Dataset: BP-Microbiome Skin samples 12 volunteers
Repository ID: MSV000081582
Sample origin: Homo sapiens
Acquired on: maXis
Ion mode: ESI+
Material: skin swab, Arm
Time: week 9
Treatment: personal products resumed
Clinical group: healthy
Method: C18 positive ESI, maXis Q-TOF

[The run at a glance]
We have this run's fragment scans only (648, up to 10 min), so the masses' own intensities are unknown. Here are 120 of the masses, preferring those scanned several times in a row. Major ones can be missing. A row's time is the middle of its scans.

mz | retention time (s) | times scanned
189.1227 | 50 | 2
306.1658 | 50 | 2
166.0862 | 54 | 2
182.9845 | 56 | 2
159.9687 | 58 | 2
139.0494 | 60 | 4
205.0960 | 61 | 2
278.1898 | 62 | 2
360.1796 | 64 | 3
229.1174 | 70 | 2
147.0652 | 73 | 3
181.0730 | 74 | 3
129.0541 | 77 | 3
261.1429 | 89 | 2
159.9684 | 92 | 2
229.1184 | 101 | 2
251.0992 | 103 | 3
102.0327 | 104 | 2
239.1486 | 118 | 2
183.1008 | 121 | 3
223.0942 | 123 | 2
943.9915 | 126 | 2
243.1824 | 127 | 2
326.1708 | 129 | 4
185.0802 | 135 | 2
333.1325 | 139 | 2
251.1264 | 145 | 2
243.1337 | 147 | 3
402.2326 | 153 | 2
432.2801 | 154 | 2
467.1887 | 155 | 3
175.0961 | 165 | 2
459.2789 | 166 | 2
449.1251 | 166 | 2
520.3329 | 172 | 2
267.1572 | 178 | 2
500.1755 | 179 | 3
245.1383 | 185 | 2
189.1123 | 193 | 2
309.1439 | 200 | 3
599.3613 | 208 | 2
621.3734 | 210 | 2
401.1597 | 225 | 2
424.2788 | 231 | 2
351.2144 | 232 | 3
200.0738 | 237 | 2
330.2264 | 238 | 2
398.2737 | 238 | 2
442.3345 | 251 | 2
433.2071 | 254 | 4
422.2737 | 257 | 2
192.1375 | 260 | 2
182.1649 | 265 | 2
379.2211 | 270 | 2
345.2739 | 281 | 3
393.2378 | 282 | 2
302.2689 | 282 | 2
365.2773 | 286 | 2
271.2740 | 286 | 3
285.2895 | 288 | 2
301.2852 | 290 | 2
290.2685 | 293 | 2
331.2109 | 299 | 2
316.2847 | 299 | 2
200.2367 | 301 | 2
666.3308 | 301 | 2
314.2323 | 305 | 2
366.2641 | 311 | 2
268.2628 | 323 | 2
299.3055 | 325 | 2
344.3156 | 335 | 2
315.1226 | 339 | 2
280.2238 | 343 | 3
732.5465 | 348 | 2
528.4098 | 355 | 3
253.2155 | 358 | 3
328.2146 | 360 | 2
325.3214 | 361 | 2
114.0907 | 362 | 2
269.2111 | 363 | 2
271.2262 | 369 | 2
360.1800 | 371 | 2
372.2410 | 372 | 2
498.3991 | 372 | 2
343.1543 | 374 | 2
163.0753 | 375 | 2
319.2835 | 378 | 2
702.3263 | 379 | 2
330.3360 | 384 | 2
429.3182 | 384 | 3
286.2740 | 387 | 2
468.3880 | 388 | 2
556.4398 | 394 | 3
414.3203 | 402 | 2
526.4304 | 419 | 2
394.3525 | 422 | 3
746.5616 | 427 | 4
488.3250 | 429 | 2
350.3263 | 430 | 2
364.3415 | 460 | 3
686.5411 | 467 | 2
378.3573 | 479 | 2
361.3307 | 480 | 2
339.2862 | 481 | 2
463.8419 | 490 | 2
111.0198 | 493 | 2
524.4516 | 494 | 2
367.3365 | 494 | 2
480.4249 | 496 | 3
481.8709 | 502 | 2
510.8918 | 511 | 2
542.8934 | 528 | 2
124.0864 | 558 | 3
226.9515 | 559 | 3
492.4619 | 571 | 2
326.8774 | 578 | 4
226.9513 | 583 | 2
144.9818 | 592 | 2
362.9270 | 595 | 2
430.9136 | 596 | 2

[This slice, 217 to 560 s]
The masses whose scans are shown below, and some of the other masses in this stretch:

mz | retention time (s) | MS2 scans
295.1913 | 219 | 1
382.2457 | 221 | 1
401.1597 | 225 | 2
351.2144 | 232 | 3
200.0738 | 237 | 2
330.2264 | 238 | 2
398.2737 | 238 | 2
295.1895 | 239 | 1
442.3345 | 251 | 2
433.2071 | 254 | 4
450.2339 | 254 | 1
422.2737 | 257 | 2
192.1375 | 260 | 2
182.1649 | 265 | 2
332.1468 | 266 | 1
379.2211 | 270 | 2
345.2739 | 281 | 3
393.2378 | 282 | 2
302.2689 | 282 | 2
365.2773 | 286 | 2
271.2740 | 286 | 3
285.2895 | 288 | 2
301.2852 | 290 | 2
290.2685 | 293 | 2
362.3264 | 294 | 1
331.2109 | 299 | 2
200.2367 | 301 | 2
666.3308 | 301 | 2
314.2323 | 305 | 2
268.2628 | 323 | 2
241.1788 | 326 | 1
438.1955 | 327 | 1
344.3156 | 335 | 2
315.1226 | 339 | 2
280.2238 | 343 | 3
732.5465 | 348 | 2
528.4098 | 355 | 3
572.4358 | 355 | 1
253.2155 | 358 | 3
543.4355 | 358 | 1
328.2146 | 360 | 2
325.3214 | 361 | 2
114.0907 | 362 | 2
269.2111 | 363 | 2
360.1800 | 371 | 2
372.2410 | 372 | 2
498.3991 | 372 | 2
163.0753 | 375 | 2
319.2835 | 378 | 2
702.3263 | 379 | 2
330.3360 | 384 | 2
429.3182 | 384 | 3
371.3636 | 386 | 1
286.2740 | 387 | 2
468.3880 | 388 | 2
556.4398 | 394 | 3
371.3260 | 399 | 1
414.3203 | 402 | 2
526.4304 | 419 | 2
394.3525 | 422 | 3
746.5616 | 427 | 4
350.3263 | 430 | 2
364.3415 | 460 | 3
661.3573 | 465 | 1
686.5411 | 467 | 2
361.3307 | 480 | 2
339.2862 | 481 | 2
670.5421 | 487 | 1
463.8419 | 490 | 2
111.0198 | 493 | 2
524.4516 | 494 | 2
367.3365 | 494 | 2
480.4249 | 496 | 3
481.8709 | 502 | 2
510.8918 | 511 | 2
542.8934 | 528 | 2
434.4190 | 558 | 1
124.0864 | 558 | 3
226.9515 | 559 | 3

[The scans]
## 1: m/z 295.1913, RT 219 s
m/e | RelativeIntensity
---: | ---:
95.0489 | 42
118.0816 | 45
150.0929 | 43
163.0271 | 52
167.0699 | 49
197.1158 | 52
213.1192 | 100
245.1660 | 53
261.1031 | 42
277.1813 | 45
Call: Best ion formula, uncertain: C17H27O4+. Much of the strong signal is not assigned to this ion.

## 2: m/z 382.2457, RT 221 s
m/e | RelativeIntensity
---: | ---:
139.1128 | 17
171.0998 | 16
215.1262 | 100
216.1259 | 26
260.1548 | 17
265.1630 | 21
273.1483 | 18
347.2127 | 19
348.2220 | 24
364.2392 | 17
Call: Small ions: 139.1128 C9H15O+. Formula: undetermined. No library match.

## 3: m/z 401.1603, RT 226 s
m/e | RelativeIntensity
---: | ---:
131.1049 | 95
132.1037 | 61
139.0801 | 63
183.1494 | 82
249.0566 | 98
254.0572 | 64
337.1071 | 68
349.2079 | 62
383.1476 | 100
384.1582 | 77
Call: Best ion formula, uncertain: C22H25O7+. This scan alone may not settle the call. Much of the strong signal is not assigned to this ion.

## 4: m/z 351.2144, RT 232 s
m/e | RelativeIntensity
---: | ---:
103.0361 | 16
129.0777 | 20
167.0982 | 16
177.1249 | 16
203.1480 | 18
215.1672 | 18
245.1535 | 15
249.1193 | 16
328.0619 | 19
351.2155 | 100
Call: Best ion formula, uncertain: C20H31O5+. This scan alone may not settle the call. Much of the strong signal is not assigned to this ion.

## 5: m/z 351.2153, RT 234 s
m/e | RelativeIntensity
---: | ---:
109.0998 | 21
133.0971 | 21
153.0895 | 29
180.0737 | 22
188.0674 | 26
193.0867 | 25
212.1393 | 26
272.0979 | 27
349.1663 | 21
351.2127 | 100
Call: Best ion formula, uncertain: C20H31O5+. This scan alone may not settle the call. Much of the strong signal is not assigned to this ion.

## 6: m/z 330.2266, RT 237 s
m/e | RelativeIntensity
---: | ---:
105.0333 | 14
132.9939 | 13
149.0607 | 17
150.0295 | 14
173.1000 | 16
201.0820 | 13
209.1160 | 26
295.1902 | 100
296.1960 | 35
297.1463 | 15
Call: Best ion formula, uncertain: C17H32NO5+. This scan alone may not settle the call.
Assigned peaks:
- m/z 295.1902 C17H27O4+
- m/z 149.0607 C9H9O2+
- m/z 105.0333 C7H5O+

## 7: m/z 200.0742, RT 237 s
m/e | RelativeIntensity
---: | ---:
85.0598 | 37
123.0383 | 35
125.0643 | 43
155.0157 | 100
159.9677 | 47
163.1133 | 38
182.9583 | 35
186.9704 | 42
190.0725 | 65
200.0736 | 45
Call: The ion is C9H14NO2S+. This scan alone may not settle the call. Much of the strong signal is not assigned to this ion.

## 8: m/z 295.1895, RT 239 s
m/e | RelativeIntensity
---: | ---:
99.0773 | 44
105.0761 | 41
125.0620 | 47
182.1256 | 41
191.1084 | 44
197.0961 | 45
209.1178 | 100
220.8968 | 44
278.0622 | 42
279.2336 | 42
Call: Best ion formula, uncertain: C17H27O4+. This spectrum alone may not be enough to confirm it. Much of the strong signal is not assigned to this ion.

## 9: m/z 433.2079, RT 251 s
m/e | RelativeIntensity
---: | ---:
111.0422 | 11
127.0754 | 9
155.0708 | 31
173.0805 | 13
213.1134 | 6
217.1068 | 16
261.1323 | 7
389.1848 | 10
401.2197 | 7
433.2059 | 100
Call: The ion at 217.1068 would be the monomer if this is a proton-bound dimer. Tentative formulas, best first: C21H29N4O6+, score 0.10. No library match.

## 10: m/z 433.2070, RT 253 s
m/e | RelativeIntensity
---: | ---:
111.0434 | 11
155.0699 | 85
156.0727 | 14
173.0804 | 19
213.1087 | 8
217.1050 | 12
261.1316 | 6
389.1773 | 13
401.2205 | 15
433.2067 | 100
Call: Tentatively 1,4,7,14,17,20-hexaoxacyclohexacosane-8,13,21,26-tetrone, O=C1CCCCC(=O)OCCOCCOC(=O)CCCCC(=O)OCCOCCO1 (C20H32O10, [M+H]+).
Assigned peaks:
- m/z 433.2067 C20H33O10+ precursor
- m/z 389.1773 C18H29O9+
- m/z 261.1316 C12H21O6+
- m/z 217.1050 C10H17O5+
- m/z 173.0804 C8H13O4+
- m/z 155.0699 C8H11O3+
- m/z 111.0434 C6H7O2+
Candidates for C20H32O10 [M+H]+, with the chance of each:
- 1,4,7,14,17,20-hexaoxacyclohexacosane-8,13,21,26-tetrone, O=C1CCCCC(=O)OCCOCCOC(=O)CCCCC(=O)OCCOCCO1, p=0.61
- something else, p=0.39

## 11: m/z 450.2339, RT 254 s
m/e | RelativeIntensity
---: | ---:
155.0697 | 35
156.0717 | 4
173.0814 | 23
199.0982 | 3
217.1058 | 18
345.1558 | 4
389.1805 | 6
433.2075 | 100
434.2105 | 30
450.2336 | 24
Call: Appears at about the same time as scan 10, and together they fit one molecule, C20H32O10, as [M+H]+ there and [M+NH4]+ here. Likely 1,4,7,14,17,20-hexaoxacyclohexacosane-8,13,21,26-tetrone, O=C1CCCCC(=O)OCCOCCOC(=O)CCCCC(=O)OCCOCCO1 (C20H32O10, [M+NH4]+).
Assigned peaks:
- m/z 450.2336 C20H36NO10+ precursor
- m/z 433.2075 C20H33O10+
- m/z 389.1805 C18H29O9+
- m/z 345.1558 C16H25O8+
- m/z 217.1058 C10H17O5+
- m/z 173.0814 C8H13O4+
- m/z 155.0697 C8H11O3+
Candidates for C20H32O10 [M+NH4]+, with the chance of each:
- 1,4,7,14,17,20-hexaoxacyclohexacosane-8,13,21,26-tetrone, O=C1CCCCC(=O)OCCOCCOC(=O)CCCCC(=O)OCCOCCO1, p=0.71
- something else, p=0.29

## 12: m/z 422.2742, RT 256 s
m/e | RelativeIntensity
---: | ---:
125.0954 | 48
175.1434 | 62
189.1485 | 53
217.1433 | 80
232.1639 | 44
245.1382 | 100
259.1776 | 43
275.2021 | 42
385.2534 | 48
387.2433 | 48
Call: Best ion formula, uncertain: C21H38F2NO5+. This scan alone may not settle the call.
Assigned peaks:
- m/z 245.1382 C12H21O5+
- m/z 217.1433 C11H21O4+
- m/z 189.1485 C10H21O3+
- m/z 125.0954 C8H13O+

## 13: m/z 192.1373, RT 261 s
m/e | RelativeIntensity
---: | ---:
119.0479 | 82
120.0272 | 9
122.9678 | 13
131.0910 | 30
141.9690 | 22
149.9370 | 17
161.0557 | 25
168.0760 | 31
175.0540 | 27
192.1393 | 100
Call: Best ion formula, uncertain: C12H18NO+.

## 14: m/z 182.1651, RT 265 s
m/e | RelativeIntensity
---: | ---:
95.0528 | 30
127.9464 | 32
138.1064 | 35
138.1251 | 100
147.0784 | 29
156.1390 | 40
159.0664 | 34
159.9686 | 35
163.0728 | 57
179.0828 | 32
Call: Best ion formula, uncertain: C10H20N3+. This scan alone may not settle the call. Much of the strong signal is not assigned to this ion.

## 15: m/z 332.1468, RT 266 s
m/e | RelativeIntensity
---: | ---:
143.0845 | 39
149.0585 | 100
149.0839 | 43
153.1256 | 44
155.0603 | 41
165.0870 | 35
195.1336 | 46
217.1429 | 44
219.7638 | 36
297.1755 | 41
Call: Best ion formula, uncertain: C18H22NO5+. This scan alone may not settle the call. Much of the strong signal is not assigned to this ion.

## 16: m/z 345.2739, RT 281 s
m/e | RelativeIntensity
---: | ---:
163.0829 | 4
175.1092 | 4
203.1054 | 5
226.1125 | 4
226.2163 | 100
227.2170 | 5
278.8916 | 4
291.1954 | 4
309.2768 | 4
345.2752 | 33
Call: Likely formula C18H36N2O4 ([M+H]+, ion C18H37N2O4+). This scan alone may not settle the call.
Assigned peaks:
- m/z 345.2752 C18H37N2O4+ precursor
- m/z 226.2163 C14H28NO+
Candidates for C18H36N2O4 [M+H]+, with the chance of each:
- CCCCCCCCCCCC(=O)NCCN(CCO)CC(=O)O, p=0.46
- something else, p=0.54

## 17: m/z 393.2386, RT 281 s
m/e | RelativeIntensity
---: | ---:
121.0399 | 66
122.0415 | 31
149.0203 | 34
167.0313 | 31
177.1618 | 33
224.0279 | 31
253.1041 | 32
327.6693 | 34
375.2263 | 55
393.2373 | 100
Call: Mass differences fit H2O to 375.2263. Formula: undetermined. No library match.

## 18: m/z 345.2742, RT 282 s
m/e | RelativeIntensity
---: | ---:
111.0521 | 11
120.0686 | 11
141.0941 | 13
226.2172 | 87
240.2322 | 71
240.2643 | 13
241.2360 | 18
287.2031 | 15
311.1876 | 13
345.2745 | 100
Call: Best ion formula, uncertain: C18H37N2O4+.

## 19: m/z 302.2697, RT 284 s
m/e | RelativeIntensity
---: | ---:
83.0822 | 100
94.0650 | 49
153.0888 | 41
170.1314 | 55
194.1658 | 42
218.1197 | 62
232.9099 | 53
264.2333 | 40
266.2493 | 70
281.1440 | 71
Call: Best ion formula, uncertain: C17H36NO3+. This scan alone may not settle the call. Much of the strong signal is not assigned to this ion.

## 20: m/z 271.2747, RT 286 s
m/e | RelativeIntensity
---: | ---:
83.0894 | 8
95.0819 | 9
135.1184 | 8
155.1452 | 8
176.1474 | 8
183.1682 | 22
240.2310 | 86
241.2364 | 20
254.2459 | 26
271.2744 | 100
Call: Best ion formula, uncertain: C16H35N2O+.
Assigned peaks:
- m/z 271.2744 C16H35N2O+ precursor
- m/z 254.2459 C16H32NO+
- m/z 240.2310 C15H30NO+

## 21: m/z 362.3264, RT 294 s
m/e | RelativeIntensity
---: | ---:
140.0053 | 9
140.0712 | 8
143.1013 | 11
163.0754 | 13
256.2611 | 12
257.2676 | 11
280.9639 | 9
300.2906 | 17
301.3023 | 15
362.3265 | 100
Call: Best ion formula, uncertain: C20H44NO4+.

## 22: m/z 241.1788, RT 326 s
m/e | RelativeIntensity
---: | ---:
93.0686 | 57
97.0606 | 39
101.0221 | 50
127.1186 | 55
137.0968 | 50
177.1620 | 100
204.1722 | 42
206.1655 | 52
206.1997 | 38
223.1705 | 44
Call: Best ion formula, uncertain: C14H25O3+. This scan alone may not settle the call.
Assigned peaks:
- m/z 223.1705 C14H23O2+
- m/z 177.1620 C13H21+
- m/z 137.0968 C9H13O+
- m/z 101.0221 C4H5O3+
- m/z 93.0686 C7H9+

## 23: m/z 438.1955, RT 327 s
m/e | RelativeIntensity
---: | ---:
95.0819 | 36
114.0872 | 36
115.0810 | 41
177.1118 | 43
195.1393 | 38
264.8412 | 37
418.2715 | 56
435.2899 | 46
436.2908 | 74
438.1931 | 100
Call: Mass differences fit C12H20O10 to 114.0872. Formula: undetermined. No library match.

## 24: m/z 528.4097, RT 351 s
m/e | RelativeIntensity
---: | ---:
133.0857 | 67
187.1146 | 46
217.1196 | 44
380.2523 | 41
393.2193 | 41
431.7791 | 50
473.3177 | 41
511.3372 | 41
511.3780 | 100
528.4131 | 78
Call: Best ion formula, uncertain: C26H58NO9+. This spectrum alone may not be enough to confirm it. Much of the strong signal is not assigned to this ion.

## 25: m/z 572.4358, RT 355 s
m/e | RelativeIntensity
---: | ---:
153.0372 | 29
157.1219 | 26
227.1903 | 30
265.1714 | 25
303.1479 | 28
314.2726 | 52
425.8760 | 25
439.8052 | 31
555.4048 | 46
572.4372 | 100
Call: Best ion formula, uncertain: C28H62NO10+. This spectrum alone may not be enough to confirm it. Much of the strong signal is not assigned to this ion.

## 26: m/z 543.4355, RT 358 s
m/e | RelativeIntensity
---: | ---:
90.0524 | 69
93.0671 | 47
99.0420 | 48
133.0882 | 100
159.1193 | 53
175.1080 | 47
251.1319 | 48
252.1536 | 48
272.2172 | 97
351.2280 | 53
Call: The ion is C30H59N2O6+. This scan alone may not settle the call. Much of the strong signal is not assigned to this ion.

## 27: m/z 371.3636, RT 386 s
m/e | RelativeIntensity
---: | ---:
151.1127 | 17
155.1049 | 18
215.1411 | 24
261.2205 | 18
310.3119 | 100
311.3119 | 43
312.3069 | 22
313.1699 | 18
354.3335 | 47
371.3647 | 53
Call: Best ion formula, uncertain: C22H47N2O2+. Much of the strong signal is not assigned to this ion.

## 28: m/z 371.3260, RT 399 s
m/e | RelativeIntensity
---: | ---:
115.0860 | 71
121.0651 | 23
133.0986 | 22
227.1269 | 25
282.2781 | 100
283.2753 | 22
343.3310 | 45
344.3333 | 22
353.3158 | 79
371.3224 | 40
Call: Mass differences fit H2O to 353.3158, CO to 343.3310. Tentative formulas, best first: C21H43N2O3+, score 0.92. If right, neutral C21H42N2O3, [M+H]+. If C21H43N2O3+: fragment formulas: 353.3158 C21H41N2O2+, 343.3310 C20H43N2O2+, 283.2753 C17H35N2O+, 282.2781 C18H36NO+, 121.0651 C8H9O+, 115.0860 C5H11N2O+. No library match.

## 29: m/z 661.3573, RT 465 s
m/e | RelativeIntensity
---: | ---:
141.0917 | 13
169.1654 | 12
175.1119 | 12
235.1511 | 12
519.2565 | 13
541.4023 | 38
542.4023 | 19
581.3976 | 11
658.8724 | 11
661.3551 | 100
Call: Formula: undetermined. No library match.

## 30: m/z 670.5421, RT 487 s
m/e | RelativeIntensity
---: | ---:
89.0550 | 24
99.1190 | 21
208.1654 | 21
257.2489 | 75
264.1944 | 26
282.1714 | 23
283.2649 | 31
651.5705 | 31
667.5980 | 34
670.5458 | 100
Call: Formula: undetermined. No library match.

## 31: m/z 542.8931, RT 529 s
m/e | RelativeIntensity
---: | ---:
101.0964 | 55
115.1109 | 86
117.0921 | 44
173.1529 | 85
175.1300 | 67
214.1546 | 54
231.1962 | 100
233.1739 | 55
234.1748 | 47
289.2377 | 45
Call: Small ions: 117.0921 C6H13O2+. Formula: undetermined. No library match.

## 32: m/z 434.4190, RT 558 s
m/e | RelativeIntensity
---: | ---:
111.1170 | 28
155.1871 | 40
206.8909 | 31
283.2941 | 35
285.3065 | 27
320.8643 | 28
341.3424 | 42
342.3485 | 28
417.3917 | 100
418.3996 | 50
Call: The ion is C25H56NO4+. This scan alone may not settle the call. Much of the strong signal is not assigned to this ion.

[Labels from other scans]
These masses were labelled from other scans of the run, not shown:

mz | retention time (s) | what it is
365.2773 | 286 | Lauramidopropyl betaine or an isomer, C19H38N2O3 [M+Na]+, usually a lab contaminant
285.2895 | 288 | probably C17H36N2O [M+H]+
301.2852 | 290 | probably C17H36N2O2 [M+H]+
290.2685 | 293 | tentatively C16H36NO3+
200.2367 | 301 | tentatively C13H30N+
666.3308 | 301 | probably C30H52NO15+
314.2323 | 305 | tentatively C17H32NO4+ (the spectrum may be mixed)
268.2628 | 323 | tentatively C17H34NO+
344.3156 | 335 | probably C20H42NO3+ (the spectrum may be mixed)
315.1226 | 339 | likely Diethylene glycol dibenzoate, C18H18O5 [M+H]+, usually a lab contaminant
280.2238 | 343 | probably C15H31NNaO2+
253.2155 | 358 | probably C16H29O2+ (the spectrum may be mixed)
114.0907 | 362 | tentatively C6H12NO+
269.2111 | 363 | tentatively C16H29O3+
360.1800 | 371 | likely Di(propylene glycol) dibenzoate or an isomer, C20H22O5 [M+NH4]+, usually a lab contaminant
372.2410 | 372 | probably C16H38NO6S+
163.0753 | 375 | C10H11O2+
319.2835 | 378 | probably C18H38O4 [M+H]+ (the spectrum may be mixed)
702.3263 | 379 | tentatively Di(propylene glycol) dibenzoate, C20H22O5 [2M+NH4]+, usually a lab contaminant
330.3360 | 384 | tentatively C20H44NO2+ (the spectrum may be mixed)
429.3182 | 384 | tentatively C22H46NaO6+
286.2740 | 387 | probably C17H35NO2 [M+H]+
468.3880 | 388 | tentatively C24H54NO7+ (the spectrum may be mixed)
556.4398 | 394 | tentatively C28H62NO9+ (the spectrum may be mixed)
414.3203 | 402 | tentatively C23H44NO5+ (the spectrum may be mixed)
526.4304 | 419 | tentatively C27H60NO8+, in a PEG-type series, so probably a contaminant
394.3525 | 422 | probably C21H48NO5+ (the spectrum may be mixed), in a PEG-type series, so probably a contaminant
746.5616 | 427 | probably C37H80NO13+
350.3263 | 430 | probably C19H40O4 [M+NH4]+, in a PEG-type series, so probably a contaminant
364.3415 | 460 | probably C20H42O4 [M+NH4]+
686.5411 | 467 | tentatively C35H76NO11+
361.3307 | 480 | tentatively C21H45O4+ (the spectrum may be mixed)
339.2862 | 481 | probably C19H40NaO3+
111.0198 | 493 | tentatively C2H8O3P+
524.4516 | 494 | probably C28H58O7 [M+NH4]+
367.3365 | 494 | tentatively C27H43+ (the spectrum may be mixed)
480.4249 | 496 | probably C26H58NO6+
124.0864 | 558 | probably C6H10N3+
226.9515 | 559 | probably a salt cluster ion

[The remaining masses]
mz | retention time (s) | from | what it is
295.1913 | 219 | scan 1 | tentatively C17H27O4+ (the spectrum may be mixed)
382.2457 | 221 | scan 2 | unassigned
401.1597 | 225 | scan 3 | tentatively C22H25O7+ (the spectrum may be mixed)
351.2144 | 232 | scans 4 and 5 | tentatively C20H31O5+ (the spectrum may be mixed)
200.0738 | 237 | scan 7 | probably C9H14NO2S+ (the spectrum may be mixed)
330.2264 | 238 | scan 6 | tentatively C17H32NO5+
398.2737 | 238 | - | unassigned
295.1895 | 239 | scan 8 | tentatively C17H27O4+ (the spectrum may be mixed)
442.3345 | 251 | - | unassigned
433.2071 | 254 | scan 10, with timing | probably [M+H]+ of the molecule that gives 450.2339 (C20H32O10), usually a lab contaminant
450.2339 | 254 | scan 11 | likely 1,4,7,14,17,20-hexaoxacyclohexacosane-8,13,21,26-tetrone, C20H32O10 [M+NH4]+, usually a lab contaminant
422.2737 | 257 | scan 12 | tentatively C21H38F2NO5+
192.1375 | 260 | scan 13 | tentatively C12H18NO+
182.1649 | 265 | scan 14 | tentatively C10H20N3+ (the spectrum may be mixed)
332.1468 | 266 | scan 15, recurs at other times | tentatively C18H22NO5+ (the spectrum may be mixed) (perhaps background, or a peak's tail)
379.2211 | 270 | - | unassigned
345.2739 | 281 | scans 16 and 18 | probably C18H36N2O4 [M+H]+
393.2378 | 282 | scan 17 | unassigned
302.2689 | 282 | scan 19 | tentatively C17H36NO3+ (the spectrum may be mixed)
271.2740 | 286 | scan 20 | tentatively C16H35N2O+
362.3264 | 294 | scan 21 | tentatively C20H44NO4+
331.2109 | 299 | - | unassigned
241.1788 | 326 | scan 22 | tentatively C14H25O3+
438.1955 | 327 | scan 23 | unassigned
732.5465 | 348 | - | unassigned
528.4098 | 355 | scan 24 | tentatively C26H58NO9+ (the spectrum may be mixed)
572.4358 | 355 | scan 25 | tentatively C28H62NO10+ (the spectrum may be mixed)
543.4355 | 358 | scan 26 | probably C30H59N2O6+ (the spectrum may be mixed)
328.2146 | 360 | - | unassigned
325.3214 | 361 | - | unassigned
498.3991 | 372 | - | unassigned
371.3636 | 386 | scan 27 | tentatively C22H47N2O2+ (the spectrum may be mixed)
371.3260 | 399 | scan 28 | unassigned
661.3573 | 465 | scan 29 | unassigned
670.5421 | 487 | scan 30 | unassigned
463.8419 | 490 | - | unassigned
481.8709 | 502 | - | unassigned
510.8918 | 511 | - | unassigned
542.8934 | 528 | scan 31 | unassigned
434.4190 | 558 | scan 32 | probably C25H56NO4+ (the spectrum may be mixed)

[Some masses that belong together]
- At 254 s, 2 masses probably come from one molecule, likely 1,4,7,14,17,20-hexaoxacyclohexacosane-8,13,21,26-tetrone (C20H32O10), usually a lab contaminant: 450.2339 [M+NH4]+ and 433.2071 [M+H]+.